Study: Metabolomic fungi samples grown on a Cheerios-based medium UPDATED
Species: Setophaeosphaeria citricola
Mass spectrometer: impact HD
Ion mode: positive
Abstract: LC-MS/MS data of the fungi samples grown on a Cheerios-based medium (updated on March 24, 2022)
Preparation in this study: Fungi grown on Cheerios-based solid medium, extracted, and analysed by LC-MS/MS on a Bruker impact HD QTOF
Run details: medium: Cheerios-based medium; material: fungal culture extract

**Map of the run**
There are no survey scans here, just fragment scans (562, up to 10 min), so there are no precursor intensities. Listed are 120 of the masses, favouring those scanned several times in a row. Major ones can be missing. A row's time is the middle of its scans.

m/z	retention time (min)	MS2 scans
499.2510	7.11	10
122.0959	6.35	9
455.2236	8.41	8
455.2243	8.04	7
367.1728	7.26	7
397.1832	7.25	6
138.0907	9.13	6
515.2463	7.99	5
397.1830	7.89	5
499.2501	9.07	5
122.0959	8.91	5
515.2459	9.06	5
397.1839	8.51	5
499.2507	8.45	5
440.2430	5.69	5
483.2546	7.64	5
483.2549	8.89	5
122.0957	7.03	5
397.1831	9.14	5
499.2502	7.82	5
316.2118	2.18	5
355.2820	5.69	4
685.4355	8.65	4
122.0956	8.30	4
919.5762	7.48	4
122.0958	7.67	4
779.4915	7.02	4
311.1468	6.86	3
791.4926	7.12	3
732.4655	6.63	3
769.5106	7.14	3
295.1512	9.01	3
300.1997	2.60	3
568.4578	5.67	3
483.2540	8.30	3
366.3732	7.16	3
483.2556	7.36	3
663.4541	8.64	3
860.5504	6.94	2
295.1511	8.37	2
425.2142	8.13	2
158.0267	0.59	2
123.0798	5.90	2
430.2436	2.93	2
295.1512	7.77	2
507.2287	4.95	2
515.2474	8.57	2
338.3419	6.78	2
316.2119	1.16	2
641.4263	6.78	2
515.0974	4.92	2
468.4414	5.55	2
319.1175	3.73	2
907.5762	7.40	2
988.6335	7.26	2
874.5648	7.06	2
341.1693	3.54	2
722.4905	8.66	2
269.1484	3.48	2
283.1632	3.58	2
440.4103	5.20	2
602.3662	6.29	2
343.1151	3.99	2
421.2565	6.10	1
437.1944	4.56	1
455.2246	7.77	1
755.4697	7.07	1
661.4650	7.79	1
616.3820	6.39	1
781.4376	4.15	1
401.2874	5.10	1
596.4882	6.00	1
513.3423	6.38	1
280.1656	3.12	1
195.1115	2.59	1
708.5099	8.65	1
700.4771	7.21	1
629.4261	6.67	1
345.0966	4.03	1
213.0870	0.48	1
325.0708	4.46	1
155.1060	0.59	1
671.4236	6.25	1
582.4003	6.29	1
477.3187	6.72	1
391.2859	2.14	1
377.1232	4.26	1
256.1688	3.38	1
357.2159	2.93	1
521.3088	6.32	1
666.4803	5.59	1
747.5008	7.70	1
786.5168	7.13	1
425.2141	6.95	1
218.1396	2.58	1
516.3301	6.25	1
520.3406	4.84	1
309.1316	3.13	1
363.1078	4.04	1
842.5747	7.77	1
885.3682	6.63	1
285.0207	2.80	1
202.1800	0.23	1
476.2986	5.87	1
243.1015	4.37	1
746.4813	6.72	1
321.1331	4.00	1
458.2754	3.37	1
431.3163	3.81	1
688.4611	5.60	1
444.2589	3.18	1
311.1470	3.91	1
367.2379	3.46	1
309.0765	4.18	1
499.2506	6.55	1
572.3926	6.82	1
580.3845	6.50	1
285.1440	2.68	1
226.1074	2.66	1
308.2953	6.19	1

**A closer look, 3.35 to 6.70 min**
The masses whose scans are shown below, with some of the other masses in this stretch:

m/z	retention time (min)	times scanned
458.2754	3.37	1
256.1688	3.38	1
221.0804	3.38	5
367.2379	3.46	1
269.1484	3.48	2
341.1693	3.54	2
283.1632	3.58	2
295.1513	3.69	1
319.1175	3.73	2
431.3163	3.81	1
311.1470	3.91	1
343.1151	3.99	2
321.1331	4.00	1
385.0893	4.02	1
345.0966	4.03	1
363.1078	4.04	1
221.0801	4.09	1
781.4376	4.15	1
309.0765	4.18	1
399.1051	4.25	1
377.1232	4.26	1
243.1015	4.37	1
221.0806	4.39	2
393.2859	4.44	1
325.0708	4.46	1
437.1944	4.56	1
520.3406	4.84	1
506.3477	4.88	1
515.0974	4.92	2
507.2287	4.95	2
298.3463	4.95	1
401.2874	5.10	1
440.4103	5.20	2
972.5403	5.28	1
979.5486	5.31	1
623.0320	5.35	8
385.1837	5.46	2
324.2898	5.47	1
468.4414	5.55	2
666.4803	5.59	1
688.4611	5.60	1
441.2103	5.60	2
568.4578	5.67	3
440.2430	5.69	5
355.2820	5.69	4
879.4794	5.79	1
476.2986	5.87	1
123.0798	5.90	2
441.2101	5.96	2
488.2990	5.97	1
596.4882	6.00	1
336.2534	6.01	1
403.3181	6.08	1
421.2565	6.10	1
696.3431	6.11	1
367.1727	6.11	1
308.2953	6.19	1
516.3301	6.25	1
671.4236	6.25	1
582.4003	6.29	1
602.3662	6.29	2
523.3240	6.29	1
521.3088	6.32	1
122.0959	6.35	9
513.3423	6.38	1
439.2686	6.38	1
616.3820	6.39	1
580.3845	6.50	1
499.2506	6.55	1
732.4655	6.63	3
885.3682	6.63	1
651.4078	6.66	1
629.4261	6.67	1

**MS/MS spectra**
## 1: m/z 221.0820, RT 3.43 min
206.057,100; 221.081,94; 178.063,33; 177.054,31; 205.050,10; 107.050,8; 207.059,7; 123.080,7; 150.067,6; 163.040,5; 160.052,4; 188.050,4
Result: Likely Eugenitin, COc1cc2oc(C)cc(=O)c2c(O)c1C or a close isomer (C12H12O4, [M+H]+). Estimated probability 0.77. Likely class: Benzopyrans.
Assigned peaks: 177.054 C10H9O3+; 178.063 C10H10O3+•; 205.050 C11H9O4+; 206.057 C11H10O4+•; 221.081 C12H13O4+ precursor
Chance of each structure for C12H12O4 [M+H]+: 0.36 Eugenitin, COc1cc2oc(C)cc(=O)c2c(O)c1C; 0.06 2,6-dimethyl-5-methoxyl-7-hydroxylchromone, COc1c(C)c(O)cc2oc(C)cc(=O)c12; 0.04 Isoeugenitin, COc1cc(O)c2c(=O)cc(C)oc2c1C; 0.54 other

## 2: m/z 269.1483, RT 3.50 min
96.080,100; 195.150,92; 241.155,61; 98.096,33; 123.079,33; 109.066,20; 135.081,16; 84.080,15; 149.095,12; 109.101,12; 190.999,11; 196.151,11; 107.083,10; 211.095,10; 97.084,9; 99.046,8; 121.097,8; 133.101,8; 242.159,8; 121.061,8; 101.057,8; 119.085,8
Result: Small ions: 133.101 C10H13+, 121.097 C4H13N2O2+, 119.085 C9H11+, 109.101 C8H13+, 98.096 C6H12N+.

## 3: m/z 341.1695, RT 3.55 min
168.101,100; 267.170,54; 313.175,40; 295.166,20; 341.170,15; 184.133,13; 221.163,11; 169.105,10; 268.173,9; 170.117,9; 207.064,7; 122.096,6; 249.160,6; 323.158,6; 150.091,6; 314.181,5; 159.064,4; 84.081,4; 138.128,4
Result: Ion C16H25N2O6+, likely [M+H]+ of C16H24N2O6; structure open. Estimated probability 0.84.
Assigned peaks: 84.081 C5H10N+; 122.096 C8H12N+; 138.128 C9H16N+; 150.091 C9H12NO+; 159.064 C7H11O4+; 168.101 C9H14NO2+; 170.117 C9H16NO2+; 184.133 C10H18NO2+; 207.064 C11H11O4+; 249.160 C14H21N2O2+; 267.170 C14H23N2O3+; 313.175 C15H25N2O5+; 341.170 C16H25N2O6+ precursor

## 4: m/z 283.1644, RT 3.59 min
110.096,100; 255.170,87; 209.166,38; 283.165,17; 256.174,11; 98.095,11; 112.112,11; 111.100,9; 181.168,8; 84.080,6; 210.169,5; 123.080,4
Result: Ion C14H23N2O4+, likely [M+H]+ of C14H22N2O4; structure open. Estimated probability 0.83.
Assigned peaks: 84.080 C5H10N+; 98.095 C6H12N+; 110.096 C7H12N+; 112.112 C7H14N+; 255.170 C13H23N2O3+; 283.165 C14H23N2O4+ precursor

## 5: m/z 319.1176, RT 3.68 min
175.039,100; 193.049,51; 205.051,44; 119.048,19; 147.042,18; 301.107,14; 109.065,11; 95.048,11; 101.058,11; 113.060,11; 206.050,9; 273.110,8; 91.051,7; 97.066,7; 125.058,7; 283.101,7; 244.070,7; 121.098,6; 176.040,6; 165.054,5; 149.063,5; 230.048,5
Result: Tentative composition C17H19O6+. A better scan would help confirm this. Estimated probability 0.85.
Assigned peaks: 95.048 C6H7O+; 109.065 C7H9O+; 113.060 C6H9O2+; 119.048 C8H7O+; 165.054 C9H9O3+; 175.039 C10H7O3+; 193.049 C10H9O4+; 273.110 C16H17O4+; 301.107 C17H17O5+
Chance of each structure for C17H18O6 [M+H]+: 0.10 COCCOC(=O)c1c(C)oc2ccc(OC(=O)C3CC3)cc12; 0.90 other

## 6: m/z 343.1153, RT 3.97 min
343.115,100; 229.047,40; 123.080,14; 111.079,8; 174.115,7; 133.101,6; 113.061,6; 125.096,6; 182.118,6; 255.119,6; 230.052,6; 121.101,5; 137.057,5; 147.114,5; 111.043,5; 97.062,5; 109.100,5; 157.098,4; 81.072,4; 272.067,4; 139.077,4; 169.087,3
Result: [M+Na]+ of C17H20O6; best candidate, uncertain: mycophenolic acid, COc1c(C)c2c(c(O)c1CC=C(C)CCC(=O)O)C(=O)OC2. Estimated probability 0.56. Likely class: Isocoumarans.
Assigned peaks: 97.062 C4H10NaO+; 111.043 C6H7O2+; 111.079 C7H11O+; 121.101 C9H13+; 125.096 C8H13O+; 133.101 C10H13+; 229.047 C11H10NaO4+; 343.115 C17H20NaO6+ precursor
Chance of each structure for C17H20O6 [M+Na]+: 0.56 mycophenolic acid, COc1c(C)c2c(c(O)c1CC=C(C)CCC(=O)O)C(=O)OC2; 0.08 COc1c(C)c2c(c(O)c1CC=CCCCC(=O)O)C(=O)OC2; 0.07 CC(=CCc1c(O)c2c(c(C)c1CO)COC2=O)CCC(=O)O; 0.06 COc1c(C)c2c(c(O)c1CCC(C)=CCC(=O)O)C(=O)OC2; 0.03 COc1c(C)c2c(c(O)c1CC=C(C)CCC(=O)O)C(=O)CO2; 0.20 other

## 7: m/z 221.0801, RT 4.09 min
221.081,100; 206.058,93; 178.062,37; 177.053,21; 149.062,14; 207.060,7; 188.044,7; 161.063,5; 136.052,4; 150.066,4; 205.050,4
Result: Ion C12H13O4+, likely [M+H]+ of C12H12O4; structure open. A better scan would help confirm this. Estimated probability 0.81.
Assigned peaks: 177.053 C10H9O3+; 178.062 C10H10O3+•; 206.058 C11H10O4+•; 221.081 C12H13O4+ precursor

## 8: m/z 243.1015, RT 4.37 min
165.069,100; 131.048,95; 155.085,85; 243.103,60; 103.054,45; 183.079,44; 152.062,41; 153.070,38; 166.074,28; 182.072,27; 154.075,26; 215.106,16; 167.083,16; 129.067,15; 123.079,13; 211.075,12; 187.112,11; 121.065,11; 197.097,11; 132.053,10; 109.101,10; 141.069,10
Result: Mass differences fit CO to 215.106, CH4O to 211.075, C2H4O2 to 183.079. Small ions: 155.085 C12H11+, 141.069 C11H9+, 103.054 C8H7+.

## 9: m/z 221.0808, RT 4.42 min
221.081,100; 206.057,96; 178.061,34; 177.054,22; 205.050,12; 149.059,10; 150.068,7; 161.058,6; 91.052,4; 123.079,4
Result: Likely Eugenitin, COc1cc2oc(C)cc(=O)c2c(O)c1C or a close isomer (C12H12O4, [M+H]+). Estimated probability 0.77.
Assigned peaks: 149.059 C9H9O2+; 177.054 C10H9O3+; 178.061 C10H10O3+•; 205.050 C11H9O4+; 206.057 C11H10O4+•; 221.081 C12H13O4+ precursor
Chance of each structure for C12H12O4 [M+H]+: 0.36 Eugenitin, COc1cc2oc(C)cc(=O)c2c(O)c1C; 0.06 2,6-dimethyl-5-methoxyl-7-hydroxylchromone, COc1c(C)c(O)cc2oc(C)cc(=O)c12; 0.04 Isoeugenitin, COc1cc(O)c2c(=O)cc(C)oc2c1C; 0.54 other

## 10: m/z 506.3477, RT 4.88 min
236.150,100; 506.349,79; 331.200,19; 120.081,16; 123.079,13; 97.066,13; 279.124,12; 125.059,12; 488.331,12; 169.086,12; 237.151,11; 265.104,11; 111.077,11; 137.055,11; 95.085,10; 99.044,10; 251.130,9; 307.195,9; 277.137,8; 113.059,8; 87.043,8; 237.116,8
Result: Tentative composition C29H48NO6+.

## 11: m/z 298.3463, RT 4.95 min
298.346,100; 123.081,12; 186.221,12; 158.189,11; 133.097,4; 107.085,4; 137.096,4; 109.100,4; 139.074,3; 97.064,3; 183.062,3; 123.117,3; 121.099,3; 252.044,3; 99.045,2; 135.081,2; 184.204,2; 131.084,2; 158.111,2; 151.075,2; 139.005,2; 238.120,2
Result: Tentative composition C20H44N+.

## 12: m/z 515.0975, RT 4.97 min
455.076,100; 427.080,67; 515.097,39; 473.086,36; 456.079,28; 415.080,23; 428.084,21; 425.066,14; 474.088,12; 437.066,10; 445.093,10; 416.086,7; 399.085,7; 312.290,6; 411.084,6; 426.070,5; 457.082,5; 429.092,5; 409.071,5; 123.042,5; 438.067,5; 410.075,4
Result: Ion C28H19O10+, likely [M+H]+ of C28H18O10; structure open. Estimated probability 0.87.
Assigned peaks: 399.085 C24H15O6+; 409.071 C25H13O6+; 415.080 C24H15O7+; 427.080 C25H15O7+; 455.076 C26H15O8+; 473.086 C26H17O9+; 515.097 C28H19O10+ precursor
Chance of each structure for C28H18O10 [M+H]+: 0.06 CC(=O)OC1C2C(=O)c3c(C)cc(O)c4c3C1(COC4=O)C1=C2c2c(C)cc(O)c3c(=O)occ(c23)C1=O (in silico); 0.05 CC(=O)OC1C2C(=O)c3c(C)cc(O)c4c3C1(COC4=O)c1c2c2c(C)cc(=O)c3coc(O)c(c1=O)c23 (in silico); 0.89 other

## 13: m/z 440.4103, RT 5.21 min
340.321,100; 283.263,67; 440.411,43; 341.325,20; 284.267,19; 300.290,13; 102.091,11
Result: Tentative composition C27H54NO3+. A better scan would help confirm this. Estimated probability 0.81.
Assigned peaks: 102.091 C5H12NO+; 300.290 C18H38NO2+; 340.321 C21H42NO2+; 440.411 C27H54NO3+ precursor

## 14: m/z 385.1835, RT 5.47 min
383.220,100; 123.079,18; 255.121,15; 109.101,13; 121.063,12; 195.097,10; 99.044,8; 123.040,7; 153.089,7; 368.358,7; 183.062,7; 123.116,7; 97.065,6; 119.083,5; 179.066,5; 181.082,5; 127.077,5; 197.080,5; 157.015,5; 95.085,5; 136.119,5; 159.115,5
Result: Tentative composition C17H30NaO8+. The call may need more than this one scan.

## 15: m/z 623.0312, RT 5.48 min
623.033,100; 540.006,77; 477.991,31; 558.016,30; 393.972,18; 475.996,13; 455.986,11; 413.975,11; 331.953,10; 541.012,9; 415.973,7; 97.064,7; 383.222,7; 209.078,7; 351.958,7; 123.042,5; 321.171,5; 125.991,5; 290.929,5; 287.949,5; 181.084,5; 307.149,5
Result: Small ions: 97.064 C6H9O+.

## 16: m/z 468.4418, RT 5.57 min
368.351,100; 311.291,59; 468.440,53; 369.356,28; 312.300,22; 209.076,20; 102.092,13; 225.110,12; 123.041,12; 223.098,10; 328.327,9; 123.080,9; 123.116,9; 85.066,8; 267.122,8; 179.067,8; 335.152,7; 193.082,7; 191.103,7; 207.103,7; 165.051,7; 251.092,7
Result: Tentative composition C29H58NO3+.

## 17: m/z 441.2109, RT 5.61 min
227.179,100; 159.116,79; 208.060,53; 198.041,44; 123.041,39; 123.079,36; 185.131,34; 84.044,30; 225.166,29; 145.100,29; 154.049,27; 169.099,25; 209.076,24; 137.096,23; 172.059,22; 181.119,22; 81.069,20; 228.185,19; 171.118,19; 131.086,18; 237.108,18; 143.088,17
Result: Small ions: 159.116 C12H15+, 137.096 C9H13O+, 131.086 C10H11+, 81.069 C6H9+.

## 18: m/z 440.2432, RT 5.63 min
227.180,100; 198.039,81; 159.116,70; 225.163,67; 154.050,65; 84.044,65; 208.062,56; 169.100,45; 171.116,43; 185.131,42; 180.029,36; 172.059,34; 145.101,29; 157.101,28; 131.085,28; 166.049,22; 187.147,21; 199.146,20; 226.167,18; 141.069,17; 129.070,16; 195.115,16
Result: Tentative composition C26H34NO5+. Estimated probability 0.78.
Assigned peaks: 84.044 C4H6NO+; 129.070 C10H9+; 131.085 C10H11+; 141.069 C11H9+; 145.101 C11H13+; 154.050 C7H8NO3+; 157.101 C12H13+; 159.116 C12H15+; 166.049 C8H8NO3+; 169.100 C13H13+; 171.116 C13H15+; 172.059 C7H10NO4+; 180.029 C8H6NO4+; 185.131 C14H17+; 187.147 C14H19+; 195.115 C15H15+; 198.039 C8H8NO5+; 225.163 C17H21+

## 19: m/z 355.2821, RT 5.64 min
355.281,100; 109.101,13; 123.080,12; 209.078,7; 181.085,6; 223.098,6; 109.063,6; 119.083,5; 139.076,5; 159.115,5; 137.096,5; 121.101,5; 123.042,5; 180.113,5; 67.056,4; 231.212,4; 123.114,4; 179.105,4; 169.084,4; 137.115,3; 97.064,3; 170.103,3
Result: Small ions: 170.103 C6H12N5O+, 137.096 C9H13O+, 121.101 C9H13+, 109.101 C8H13+.

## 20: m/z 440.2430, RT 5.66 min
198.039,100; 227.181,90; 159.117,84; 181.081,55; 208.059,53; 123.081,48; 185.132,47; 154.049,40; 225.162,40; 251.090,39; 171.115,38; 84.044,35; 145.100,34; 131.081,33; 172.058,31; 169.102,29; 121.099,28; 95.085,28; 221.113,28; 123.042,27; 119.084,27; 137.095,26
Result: Tentative composition C26H34NO5+. Estimated probability 0.78.
Assigned peaks: 84.044 C4H6NO+; 95.085 C7H11+; 119.084 C9H11+; 137.095 C9H13O+; 145.100 C11H13+; 154.049 C7H8NO3+; 159.117 C12H15+; 169.102 C13H13+; 185.132 C14H17+; 198.039 C8H8NO5+; 208.059 C10H10NO4+; 251.090 C13H15O5+

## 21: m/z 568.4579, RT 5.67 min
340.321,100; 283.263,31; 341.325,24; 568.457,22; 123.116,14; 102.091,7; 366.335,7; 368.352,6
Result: Ion C33H62NO6+, likely [M+H]+ of C33H61NO6; structure open. A better scan would help confirm this. Estimated probability 0.78.
Assigned peaks: 102.091 C5H12NO+; 123.116 C9H15+; 283.263 C18H35O2+; 340.321 C21H42NO2+; 366.335 C23H44NO2+; 368.352 C23H46NO2+; 568.457 C33H62NO6+ precursor
Chance of each structure for C33H61NO6 [M+H]+: 0.15 CCCCCCCCCCCCCCCCCC(=O)OCCN1C(C)(C)CC(OC(=O)CCC(=O)O)CC1(C)C (in silico); 0.85 other

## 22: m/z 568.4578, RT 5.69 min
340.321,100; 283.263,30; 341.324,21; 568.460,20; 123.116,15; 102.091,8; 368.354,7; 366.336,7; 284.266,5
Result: Ion C33H62NO6+, likely [M+H]+ of C33H61NO6; structure open. A better scan would help confirm this. Estimated probability 0.79.
Assigned peaks: 102.091 C5H12NO+; 123.116 C9H15+; 283.263 C18H35O2+; 340.321 C21H42NO2+; 366.336 C23H44NO2+; 568.460 C33H62NO6+ precursor
Chance of each structure for C33H61NO6 [M+H]+: 0.15 CCCCCCCCCCCCCCCCCC(=O)OCCN1C(C)(C)CC(OC(=O)CCC(=O)O)CC1(C)C (in silico); 0.85 other

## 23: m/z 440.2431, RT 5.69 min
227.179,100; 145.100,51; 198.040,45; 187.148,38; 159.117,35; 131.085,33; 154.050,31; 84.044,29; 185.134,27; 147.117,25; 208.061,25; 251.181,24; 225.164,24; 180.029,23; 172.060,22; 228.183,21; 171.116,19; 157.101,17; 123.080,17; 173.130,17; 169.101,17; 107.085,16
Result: Tentative composition C26H34NO5+. Estimated probability 0.78.
Assigned peaks: 84.044 C4H6NO+; 107.085 C8H11+; 131.085 C10H11+; 145.100 C11H13+; 147.117 C11H15+; 157.101 C12H13+; 159.117 C12H15+; 169.101 C13H13+; 171.116 C13H15+; 172.060 C7H10NO4+; 180.029 C8H6NO4+; 187.148 C14H19+; 225.164 C17H21+; 227.179 C17H23+

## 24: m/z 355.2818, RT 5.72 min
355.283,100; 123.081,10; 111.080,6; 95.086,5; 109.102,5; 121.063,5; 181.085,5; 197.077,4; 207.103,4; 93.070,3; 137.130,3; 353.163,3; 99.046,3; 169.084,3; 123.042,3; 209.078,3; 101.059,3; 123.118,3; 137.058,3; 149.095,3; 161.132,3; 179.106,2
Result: Small ions: 101.059 C5H9O2+, 95.086 C7H11+, 93.070 C7H9+.

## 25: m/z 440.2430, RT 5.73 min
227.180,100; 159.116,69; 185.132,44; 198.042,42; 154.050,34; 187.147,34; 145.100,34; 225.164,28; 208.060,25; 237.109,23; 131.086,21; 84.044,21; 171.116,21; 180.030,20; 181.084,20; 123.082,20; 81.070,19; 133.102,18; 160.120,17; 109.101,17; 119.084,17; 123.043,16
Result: Tentative composition C26H34NO5+. Estimated probability 0.78.
Assigned peaks: 81.070 C6H9+; 84.044 C4H6NO+; 109.101 C8H13+; 131.086 C10H11+; 145.100 C11H13+; 154.050 C7H8NO3+; 159.116 C12H15+; 171.116 C13H15+; 181.084 C10H13O3+; 185.132 C14H17+; 187.147 C14H19+; 208.060 C10H10NO4+; 227.180 C17H23+

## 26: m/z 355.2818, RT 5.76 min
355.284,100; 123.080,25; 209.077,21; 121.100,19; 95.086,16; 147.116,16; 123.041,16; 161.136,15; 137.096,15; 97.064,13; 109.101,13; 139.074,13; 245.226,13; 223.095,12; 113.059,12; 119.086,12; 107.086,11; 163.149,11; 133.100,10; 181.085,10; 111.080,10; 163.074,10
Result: Small ions: 147.116 C11H15+, 137.096 C9H13O+, 121.100 C9H13+, 119.086 C9H11+, 113.059 C6H9O2+, 111.080 C7H11O+, 109.101 C8H13+, 97.064 C6H9O+.

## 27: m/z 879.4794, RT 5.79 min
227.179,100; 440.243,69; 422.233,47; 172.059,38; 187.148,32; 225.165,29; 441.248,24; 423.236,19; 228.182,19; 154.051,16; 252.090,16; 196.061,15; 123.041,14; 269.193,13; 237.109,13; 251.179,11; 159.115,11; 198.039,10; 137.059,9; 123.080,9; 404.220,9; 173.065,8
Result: The ion at 440.243 would be the monomer if this is a proton-bound dimer.

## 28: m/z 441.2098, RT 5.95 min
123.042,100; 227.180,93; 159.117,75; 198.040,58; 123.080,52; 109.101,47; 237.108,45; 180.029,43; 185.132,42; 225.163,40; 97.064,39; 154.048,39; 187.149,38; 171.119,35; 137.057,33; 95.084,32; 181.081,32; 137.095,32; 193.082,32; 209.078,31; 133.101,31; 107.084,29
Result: Tentative composition C22H33O9+. A better scan would help confirm this.

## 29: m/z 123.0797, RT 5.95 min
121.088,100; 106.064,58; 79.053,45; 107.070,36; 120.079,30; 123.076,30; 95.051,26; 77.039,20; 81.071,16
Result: Ion C8H11O+, likely [M+H]+ of C8H10O; structure open.

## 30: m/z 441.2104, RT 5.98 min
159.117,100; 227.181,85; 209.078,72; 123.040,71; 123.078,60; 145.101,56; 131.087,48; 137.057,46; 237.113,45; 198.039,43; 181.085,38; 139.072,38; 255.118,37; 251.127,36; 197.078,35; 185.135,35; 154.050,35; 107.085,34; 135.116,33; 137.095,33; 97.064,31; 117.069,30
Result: Tentative composition C22H33O9+. A better scan would help confirm this.

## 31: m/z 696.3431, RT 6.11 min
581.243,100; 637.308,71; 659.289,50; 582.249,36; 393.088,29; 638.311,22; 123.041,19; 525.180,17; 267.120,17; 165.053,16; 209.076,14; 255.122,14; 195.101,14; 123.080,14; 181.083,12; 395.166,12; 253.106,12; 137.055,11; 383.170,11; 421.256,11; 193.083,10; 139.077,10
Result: Not annotated.

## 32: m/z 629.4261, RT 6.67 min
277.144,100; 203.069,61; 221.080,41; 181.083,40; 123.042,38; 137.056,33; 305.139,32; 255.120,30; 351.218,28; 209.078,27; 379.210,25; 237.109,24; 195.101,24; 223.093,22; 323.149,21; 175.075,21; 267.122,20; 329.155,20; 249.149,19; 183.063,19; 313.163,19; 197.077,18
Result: Not annotated.

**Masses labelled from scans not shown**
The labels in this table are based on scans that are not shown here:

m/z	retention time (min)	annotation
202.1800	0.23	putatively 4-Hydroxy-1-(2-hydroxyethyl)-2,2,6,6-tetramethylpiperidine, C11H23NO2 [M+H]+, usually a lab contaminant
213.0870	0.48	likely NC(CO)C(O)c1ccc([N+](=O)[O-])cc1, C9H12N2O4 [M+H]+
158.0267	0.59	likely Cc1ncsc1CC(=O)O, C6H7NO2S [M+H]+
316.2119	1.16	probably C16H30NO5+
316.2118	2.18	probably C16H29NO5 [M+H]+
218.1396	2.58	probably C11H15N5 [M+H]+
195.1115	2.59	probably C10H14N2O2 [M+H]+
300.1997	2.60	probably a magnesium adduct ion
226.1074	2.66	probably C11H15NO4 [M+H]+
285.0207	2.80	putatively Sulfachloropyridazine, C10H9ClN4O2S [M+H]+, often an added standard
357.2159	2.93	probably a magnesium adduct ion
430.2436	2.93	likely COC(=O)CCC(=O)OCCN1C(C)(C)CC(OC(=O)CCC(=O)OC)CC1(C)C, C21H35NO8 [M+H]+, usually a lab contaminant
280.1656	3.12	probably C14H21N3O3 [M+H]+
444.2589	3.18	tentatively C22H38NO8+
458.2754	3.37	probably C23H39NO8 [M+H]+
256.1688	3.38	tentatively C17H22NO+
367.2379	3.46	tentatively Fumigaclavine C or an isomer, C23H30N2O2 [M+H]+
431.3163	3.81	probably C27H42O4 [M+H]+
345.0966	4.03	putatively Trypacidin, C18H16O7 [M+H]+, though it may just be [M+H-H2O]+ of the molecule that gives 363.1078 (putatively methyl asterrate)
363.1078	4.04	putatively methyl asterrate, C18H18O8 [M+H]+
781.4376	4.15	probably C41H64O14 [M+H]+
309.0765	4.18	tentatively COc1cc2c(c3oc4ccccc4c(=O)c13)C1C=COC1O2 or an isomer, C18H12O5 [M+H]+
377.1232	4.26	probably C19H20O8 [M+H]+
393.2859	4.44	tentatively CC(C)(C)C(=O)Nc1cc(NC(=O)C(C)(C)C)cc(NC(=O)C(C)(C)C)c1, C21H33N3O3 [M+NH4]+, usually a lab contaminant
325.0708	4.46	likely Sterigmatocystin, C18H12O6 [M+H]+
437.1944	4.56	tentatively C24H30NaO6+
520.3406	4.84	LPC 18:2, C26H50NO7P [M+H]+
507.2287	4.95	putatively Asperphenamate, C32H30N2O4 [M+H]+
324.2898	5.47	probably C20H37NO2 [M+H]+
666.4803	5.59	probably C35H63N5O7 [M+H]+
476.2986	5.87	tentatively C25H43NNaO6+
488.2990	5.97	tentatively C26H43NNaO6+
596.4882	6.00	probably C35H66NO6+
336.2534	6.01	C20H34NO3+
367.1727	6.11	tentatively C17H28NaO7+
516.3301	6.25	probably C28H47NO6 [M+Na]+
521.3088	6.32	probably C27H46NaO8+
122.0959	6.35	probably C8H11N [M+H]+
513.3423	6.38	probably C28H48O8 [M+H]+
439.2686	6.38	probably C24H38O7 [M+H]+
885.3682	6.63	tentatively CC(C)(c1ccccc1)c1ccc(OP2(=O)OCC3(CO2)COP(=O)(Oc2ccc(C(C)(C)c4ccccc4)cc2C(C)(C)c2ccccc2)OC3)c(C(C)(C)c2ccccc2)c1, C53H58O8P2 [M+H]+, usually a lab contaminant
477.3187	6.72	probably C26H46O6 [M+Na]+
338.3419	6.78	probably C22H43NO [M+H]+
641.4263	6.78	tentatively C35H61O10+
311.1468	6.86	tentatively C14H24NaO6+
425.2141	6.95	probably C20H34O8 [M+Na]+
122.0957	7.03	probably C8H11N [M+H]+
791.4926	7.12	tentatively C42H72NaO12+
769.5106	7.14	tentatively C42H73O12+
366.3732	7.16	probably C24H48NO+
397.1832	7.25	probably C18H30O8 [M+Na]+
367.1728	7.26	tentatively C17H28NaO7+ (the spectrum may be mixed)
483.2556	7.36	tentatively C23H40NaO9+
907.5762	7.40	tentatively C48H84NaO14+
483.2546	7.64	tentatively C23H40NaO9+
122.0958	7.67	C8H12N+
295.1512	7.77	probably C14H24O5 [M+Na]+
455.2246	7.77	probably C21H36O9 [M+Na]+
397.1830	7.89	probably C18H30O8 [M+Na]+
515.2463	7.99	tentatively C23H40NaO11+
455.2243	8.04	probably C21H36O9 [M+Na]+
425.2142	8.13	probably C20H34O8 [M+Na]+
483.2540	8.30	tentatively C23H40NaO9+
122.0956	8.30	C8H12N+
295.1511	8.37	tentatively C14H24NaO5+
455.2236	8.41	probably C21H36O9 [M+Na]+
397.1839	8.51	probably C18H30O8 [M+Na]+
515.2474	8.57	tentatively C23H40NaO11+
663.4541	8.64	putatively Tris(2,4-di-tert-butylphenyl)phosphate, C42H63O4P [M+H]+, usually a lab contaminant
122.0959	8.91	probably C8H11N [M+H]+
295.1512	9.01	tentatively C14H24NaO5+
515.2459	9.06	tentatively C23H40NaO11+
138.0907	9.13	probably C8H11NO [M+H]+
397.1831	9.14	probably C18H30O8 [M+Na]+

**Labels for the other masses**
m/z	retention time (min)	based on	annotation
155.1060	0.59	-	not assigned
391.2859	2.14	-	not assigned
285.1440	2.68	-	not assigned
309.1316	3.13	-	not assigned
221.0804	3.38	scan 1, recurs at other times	likely Eugenitin or an isomer, C12H12O4 [M+H]+ (perhaps background, or a peak's tail)
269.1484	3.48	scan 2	not assigned
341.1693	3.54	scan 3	probably C16H24N2O6 [M+H]+
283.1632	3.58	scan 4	probably C14H22N2O4 [M+H]+
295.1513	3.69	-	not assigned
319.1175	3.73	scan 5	tentatively C17H19O6+
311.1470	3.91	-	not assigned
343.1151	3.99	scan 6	tentatively mycophenolic acid, C17H20O6 [M+Na]+
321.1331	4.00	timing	probably [M+H]+ of the molecule that gives 343.1151 (tentatively mycophenolic acid)
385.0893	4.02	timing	probably [M+Na]+ of the molecule that gives 363.1078 (putatively methyl asterrate)
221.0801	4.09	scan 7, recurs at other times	probably C12H12O4 [M+H]+ (perhaps background, or a peak's tail)
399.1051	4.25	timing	probably [M+Na]+ of the molecule that gives 377.1232 (C19H20O8)
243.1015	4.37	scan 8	not assigned
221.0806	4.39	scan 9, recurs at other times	likely Eugenitin or an isomer, C12H12O4 [M+H]+ (perhaps background, or a peak's tail)
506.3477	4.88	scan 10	tentatively C29H48NO6+
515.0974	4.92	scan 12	probably C28H18O10 [M+H]+
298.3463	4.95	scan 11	tentatively C20H44N+
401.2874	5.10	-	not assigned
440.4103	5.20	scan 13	tentatively C27H54NO3+
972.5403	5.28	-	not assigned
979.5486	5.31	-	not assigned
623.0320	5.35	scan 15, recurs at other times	not assigned (perhaps background, or a peak's tail)
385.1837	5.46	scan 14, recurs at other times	tentatively C17H30NaO8+ (perhaps background, or a peak's tail)
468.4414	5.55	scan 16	tentatively C29H58NO3+
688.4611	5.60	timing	probably [M+Na]+ of the molecule that gives 666.4803 (C35H63N5O7)
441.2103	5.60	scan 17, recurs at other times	not assigned (perhaps background, or a peak's tail)
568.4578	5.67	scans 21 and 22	probably C33H61NO6 [M+H]+
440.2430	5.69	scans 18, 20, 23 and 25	tentatively C26H34NO5+
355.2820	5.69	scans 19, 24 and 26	not assigned
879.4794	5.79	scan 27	not assigned
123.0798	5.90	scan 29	probably C8H10O [M+H]+
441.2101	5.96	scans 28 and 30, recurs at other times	tentatively C22H33O9+ (perhaps background, or a peak's tail)
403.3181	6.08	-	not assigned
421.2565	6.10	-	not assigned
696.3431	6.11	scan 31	not assigned
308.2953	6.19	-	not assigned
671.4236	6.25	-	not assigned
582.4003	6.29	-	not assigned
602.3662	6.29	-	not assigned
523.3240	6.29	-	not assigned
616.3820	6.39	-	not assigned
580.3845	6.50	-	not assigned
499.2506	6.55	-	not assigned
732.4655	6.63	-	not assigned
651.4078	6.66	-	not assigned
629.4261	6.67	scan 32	not assigned
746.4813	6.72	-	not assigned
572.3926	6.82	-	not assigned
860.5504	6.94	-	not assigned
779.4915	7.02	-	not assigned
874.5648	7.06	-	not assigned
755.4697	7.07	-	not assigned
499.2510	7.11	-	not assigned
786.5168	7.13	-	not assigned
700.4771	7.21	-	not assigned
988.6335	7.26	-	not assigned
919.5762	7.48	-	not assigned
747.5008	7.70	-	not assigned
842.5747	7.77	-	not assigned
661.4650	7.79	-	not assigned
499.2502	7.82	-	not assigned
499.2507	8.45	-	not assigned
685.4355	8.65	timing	probably [M+Na]+ of the molecule that gives 663.4541 (putatively Tris(2,4-di-tert-butylphenyl)phosphate), usually a lab contaminant
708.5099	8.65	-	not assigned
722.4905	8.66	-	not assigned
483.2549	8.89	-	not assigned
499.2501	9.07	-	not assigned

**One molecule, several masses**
- At 3.99 min, 2 masses probably come from one molecule, tentatively mycophenolic acid (C17H20O6): 343.1151 [M+Na]+ and 321.1331 [M+H]+.
- At 4.04 min, 2 masses probably come from one molecule, putatively methyl asterrate (C18H18O8): 363.1078 [M+H]+ and 385.0893 [M+Na]+.
- At 4.26 min, 2 masses probably come from one molecule, C19H20O8: 377.1232 [M+H]+ and 399.1051 [M+Na]+.
- At 5.59 min, 2 masses probably come from one molecule, C35H63N5O7: 666.4803 [M+H]+ and 688.4611 [M+Na]+.
- At 8.64 min, 2 masses probably come from one molecule, putatively Tris(2,4-di-tert-butylphenyl)phosphate (C42H63O4P), usually a lab contaminant: 663.4541 [M+H]+ and 685.4355 [M+Na]+.